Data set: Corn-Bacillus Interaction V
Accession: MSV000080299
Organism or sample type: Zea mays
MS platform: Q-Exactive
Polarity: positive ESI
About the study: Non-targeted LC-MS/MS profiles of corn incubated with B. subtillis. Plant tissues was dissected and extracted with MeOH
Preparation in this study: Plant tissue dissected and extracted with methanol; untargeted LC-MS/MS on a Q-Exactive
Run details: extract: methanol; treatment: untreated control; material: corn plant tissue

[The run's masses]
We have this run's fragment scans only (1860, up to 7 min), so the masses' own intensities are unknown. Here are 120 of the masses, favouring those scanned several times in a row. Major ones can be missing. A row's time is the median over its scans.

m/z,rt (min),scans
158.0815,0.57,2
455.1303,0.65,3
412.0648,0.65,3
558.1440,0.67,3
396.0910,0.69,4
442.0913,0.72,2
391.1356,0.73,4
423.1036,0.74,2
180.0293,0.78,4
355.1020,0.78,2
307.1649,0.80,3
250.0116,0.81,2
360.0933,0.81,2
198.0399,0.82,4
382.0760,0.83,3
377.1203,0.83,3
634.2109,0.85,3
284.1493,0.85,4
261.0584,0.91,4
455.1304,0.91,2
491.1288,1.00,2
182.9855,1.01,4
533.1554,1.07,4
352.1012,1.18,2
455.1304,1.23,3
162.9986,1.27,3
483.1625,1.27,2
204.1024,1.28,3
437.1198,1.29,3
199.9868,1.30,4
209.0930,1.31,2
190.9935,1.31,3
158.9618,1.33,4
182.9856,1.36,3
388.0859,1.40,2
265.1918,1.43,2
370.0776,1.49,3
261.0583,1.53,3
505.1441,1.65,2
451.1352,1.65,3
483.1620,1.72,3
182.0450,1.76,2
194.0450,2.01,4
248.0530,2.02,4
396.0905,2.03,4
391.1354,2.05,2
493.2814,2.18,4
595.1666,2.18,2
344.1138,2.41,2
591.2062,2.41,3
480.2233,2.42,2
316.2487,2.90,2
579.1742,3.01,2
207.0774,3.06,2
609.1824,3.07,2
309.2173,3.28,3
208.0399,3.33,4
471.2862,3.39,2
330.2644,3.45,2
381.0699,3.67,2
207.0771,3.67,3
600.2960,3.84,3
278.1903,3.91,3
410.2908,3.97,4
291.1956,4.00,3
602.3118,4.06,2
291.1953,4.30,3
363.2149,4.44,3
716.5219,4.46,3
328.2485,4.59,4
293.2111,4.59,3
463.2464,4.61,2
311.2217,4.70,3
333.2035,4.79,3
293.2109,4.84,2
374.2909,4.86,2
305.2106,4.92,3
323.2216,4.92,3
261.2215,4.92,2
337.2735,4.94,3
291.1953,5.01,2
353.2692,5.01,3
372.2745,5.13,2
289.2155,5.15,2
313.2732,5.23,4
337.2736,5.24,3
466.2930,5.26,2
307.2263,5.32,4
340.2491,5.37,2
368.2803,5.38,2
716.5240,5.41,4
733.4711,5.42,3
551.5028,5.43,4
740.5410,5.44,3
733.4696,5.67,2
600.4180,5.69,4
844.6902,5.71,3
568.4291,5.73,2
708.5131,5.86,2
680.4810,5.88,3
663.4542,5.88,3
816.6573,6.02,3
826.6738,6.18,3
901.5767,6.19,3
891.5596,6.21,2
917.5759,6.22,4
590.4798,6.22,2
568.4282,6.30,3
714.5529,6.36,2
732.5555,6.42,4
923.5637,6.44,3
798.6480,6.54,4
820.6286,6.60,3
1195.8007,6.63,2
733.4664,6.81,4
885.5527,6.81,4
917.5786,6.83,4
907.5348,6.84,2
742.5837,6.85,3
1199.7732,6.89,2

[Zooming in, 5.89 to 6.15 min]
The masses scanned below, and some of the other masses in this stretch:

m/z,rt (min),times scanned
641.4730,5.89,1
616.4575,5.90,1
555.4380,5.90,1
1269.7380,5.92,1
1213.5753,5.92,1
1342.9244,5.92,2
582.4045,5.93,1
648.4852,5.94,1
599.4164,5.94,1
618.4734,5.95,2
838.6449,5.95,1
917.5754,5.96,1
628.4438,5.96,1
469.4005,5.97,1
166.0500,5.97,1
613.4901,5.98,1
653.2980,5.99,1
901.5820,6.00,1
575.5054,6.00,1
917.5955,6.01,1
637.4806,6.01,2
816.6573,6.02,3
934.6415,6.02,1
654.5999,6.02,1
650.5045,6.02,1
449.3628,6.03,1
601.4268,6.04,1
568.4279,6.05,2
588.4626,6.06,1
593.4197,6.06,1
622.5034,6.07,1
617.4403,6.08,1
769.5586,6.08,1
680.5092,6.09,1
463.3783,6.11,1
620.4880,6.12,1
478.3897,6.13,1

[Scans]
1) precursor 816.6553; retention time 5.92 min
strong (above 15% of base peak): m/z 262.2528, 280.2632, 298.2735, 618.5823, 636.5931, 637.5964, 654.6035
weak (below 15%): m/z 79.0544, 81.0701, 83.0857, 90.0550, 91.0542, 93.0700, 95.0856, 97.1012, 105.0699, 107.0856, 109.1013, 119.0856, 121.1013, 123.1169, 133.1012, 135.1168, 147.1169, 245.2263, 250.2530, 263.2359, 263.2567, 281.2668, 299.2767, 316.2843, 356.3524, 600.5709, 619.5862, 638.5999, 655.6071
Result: Precursor loses C6H10O5 to 654.6035, C6H12O6 to 636.5931. Likely formula C46H89NO10 ([M+H]+, ion C46H90NO10+). (p = 0.85)

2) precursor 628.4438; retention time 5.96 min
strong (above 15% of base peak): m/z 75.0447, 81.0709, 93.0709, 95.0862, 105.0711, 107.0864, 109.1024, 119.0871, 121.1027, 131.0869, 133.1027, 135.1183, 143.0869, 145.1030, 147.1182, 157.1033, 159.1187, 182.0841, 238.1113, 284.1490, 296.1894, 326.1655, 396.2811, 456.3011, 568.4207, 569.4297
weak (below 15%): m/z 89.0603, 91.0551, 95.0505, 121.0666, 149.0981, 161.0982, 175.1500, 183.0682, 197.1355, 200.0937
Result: Precursor loses C2H4O2 to 568.4207. Small ions: 107.0864 C8H11+, 95.0862 C7H11+, 91.0551 C7H7+, 89.0603 C4H9O2+, 75.0447 C3H7O2+.

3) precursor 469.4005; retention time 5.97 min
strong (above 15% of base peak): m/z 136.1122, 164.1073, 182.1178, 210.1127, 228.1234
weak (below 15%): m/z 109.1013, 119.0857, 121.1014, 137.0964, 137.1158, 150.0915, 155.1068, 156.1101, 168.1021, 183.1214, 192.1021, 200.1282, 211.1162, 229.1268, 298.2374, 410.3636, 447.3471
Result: Tentative formulas, best first: C27H53N2O4+ 0.57. Top candidate: [M+H]+ of C27H52N2O4. Assuming C27H53N2O4+: peaks explained: 228.1234 C11H18NO4+, 210.1127 C11H16NO3+.

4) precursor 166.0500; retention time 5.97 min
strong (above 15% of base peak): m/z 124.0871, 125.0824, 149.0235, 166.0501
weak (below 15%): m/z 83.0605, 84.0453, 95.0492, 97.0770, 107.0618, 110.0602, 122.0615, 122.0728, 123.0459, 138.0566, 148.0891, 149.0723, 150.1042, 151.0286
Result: Precursor loses NH3 to 149.0235. Ion formula probably C8H8NO3+. This spectrum alone may not be enough to confirm it.

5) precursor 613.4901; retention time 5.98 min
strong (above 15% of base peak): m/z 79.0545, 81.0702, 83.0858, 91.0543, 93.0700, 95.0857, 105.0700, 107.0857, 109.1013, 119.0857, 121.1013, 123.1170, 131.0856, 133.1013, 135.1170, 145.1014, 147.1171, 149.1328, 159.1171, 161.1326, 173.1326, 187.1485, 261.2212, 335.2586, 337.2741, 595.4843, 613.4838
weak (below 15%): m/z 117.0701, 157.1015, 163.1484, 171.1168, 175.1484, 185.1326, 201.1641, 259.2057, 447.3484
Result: Small ions: 133.1013 C10H13+, 121.1013 C9H13+, 109.1013 C8H13+, 95.0857 C7H11+, 81.0702 C6H9+.

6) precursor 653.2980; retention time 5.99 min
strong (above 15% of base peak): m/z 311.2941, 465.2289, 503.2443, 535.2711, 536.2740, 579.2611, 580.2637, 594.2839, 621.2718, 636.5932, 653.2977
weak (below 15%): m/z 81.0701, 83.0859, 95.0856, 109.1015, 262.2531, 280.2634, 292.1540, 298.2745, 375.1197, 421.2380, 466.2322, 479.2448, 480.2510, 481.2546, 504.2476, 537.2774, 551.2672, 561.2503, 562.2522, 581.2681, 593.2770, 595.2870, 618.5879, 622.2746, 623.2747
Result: Precursor loses CH4O to 621.2718. Likely formula C37H40N4O7 ([M+H]+, ion C37H41N4O7+). (p = 0.75).
Possible structures for C37H40N4O7 [M+H]+ (probability):
- C=Cc1c2[nH]c(c1C)C=C1N=C(C(=C(O)C(=O)OC)C3=NC(=CC4=NC(=C2)C(C)=C4CC)C(C)=C3C(=O)OC)C(CCC(=O)OC)C1C 12%
- none of these 88%

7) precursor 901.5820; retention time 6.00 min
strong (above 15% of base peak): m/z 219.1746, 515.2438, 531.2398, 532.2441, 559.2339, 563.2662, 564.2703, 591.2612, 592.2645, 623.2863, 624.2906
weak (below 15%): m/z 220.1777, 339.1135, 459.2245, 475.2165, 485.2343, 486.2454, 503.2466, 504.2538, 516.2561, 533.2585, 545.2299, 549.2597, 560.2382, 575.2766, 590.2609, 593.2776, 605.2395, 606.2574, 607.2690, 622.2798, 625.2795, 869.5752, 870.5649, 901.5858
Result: Fragments: 591.2612 C35H35N4O5+, 563.2662 C34H35N4O4+, 531.2398 C33H31N4O3+. Likely formula C56H76N4O6 ([M+H]+, ion C56H77N4O6+). (p = 0.73).
Possible structures for C56H76N4O6 [M+H]+ (probability):
- C=CC1=C(C)C2=NC1=CC1=NC(=CC3=C(C)C4=C(O)C(OC)(C(=O)OC)C(=C5NC(=C2)C(C)C5CCC(=O)OCC=C(C)CCCC(C)CCCC(C)CCCC(C)C)C4=N3)C(CC)=C1C 19%
- none of these 81%

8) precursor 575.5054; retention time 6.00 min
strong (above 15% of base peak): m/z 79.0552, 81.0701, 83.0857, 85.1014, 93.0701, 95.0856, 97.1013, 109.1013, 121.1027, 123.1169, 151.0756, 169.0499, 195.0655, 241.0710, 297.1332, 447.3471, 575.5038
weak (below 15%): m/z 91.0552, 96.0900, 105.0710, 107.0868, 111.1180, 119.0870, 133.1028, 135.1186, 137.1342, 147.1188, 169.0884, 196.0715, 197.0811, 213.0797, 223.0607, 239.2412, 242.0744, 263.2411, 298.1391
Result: Ion formula probably C37H67O4+.

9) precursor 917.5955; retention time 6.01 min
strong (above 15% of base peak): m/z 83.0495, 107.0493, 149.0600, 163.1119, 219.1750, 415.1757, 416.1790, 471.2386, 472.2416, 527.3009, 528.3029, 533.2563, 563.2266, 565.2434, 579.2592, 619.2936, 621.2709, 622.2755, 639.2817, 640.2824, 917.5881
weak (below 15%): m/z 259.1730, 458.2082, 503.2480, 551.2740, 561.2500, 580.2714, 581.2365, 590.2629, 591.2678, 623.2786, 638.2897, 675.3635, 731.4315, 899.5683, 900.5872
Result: Ion formula probably C56H87O6P2+. Another ion of the same compound would help confirm this.

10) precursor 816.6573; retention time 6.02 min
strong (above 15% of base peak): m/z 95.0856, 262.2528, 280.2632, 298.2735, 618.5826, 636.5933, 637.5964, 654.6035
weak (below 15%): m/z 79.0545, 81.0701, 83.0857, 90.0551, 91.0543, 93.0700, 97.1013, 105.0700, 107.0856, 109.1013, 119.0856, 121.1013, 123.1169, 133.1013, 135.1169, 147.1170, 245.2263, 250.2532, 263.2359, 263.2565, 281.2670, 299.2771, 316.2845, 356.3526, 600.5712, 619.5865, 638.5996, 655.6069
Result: Precursor loses C6H10O5 to 654.6035, C6H12O6 to 636.5933. Tentatively the lipid HexCer 40:1;O4 (C46H89NO10, [M+H]+). (p = 0.66)

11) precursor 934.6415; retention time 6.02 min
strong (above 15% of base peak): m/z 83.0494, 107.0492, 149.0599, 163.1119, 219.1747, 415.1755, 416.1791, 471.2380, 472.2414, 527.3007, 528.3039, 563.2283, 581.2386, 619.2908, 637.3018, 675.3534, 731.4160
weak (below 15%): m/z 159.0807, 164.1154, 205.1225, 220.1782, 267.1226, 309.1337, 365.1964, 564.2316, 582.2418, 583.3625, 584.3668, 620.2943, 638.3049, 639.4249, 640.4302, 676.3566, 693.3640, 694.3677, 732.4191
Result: [M+NH4]+ of C56H84O10, probably CC(C)(C)c1cc(CCC(=O)OCC(CO)(COC(=O)CCc2cc(C(C)(C)C)c(O)c(C(C)(C)C)c2)COC(=O)CCc2cc(C(C)(C)C)c(O)c(C(C)(C)C)c2)cc(C(C)(C)C)c1O. (p = 0.75).
Possible structures for C56H84O10 [M+NH4]+ (probability):
- CC(C)(C)c1cc(CCC(=O)OCC(CO)(COC(=O)CCc2cc(C(C)(C)C)c(O)c(C(C)(C)C)c2)COC(=O)CCc2cc(C(C)(C)C)c(O)c(C(C)(C)C)c2)cc(C(C)(C)C)c1O 75%
- none of these 25%

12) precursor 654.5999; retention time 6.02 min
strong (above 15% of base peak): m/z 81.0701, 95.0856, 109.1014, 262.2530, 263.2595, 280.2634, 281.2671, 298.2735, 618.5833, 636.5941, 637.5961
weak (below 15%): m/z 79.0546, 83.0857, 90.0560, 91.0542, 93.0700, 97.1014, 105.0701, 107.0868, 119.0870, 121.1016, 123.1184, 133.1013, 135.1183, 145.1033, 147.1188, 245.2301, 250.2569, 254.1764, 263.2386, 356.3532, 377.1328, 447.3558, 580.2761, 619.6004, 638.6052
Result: Ion formula probably C40H80NO5+. This scan alone may not settle the call. (p = 0.81)

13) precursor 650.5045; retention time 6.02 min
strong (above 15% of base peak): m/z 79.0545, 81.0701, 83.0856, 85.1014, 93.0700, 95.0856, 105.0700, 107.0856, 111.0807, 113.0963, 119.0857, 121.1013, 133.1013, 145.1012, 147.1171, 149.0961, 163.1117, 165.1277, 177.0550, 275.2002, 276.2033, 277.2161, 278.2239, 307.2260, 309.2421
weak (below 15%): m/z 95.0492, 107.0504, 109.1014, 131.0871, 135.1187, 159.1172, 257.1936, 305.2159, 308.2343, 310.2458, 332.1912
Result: Small ions: 165.1277 C11H17O+, 113.0963 C7H13O+, 95.0856 C7H11+, 85.1014 C6H13+, 81.0701 C6H9+.

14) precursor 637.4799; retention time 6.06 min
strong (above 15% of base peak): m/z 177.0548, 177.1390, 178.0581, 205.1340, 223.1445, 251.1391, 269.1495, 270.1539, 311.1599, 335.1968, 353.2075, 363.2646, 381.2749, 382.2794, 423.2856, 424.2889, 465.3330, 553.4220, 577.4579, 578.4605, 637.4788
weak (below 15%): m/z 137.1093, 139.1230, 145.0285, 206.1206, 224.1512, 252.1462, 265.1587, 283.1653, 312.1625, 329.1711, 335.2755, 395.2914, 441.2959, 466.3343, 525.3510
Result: Precursor loses C2H4O2 to 577.4579. Small ions: 139.1230 C8H15N2+. Tentative formulas, best first: C36H65N2O7+ 0.56.

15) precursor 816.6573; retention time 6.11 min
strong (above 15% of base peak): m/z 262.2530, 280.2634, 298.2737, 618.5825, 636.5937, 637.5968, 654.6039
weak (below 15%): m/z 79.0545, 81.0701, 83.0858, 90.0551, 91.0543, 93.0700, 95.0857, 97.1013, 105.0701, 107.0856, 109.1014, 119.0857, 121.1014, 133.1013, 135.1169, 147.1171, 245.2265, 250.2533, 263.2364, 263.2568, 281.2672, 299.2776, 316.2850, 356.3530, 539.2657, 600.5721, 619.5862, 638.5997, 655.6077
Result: Precursor loses C6H10O5 to 654.6039, C6H12O6 to 636.5937. Likely formula C46H89NO10 ([M+H]+, ion C46H90NO10+). (p = 0.85)

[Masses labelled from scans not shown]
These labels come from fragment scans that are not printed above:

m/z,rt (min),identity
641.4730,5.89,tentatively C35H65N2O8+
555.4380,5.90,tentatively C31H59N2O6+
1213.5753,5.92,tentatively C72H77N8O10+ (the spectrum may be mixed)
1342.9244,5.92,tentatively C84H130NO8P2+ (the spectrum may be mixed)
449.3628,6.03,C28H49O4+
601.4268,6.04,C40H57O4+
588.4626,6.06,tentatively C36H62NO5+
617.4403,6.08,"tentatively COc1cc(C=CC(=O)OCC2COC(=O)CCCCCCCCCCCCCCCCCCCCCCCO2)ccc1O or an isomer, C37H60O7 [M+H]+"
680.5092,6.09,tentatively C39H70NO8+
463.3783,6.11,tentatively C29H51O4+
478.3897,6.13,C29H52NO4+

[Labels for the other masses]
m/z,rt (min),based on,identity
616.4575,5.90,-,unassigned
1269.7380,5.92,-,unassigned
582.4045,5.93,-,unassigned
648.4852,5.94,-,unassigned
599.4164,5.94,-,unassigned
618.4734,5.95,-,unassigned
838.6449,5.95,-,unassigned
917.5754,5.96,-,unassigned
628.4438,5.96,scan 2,unassigned
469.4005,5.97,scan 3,unassigned
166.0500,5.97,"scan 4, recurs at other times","tentatively C8H8NO3+ (perhaps background, or a peak's tail)"
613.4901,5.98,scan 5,unassigned
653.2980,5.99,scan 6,probably C37H40N4O7 [M+H]+
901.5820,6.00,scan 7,probably C56H76N4O6 [M+H]+
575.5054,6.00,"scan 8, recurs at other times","tentatively C37H67O4+ (perhaps background, or a peak's tail)"
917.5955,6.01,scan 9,tentatively C56H87O6P2+
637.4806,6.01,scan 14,unassigned
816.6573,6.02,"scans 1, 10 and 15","tentatively HexCer 40:1;O4, C46H89NO10 [M+H]+"
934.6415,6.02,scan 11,"likely CC(C)(C)c1cc(CCC(=O)OCC(CO)(COC(=O)CCc2cc(C(C)(C)C)c(O)c(C(C)(C)C)c2)COC(=O)CCc2cc(C(C)(C)C)c(O)c(C(C)(C)C)c2)cc(C(C)(C)C)c1O, C56H84O10 [M+NH4]+, usually a lab contaminant"
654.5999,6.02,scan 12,tentatively C40H80NO5+
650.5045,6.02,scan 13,unassigned
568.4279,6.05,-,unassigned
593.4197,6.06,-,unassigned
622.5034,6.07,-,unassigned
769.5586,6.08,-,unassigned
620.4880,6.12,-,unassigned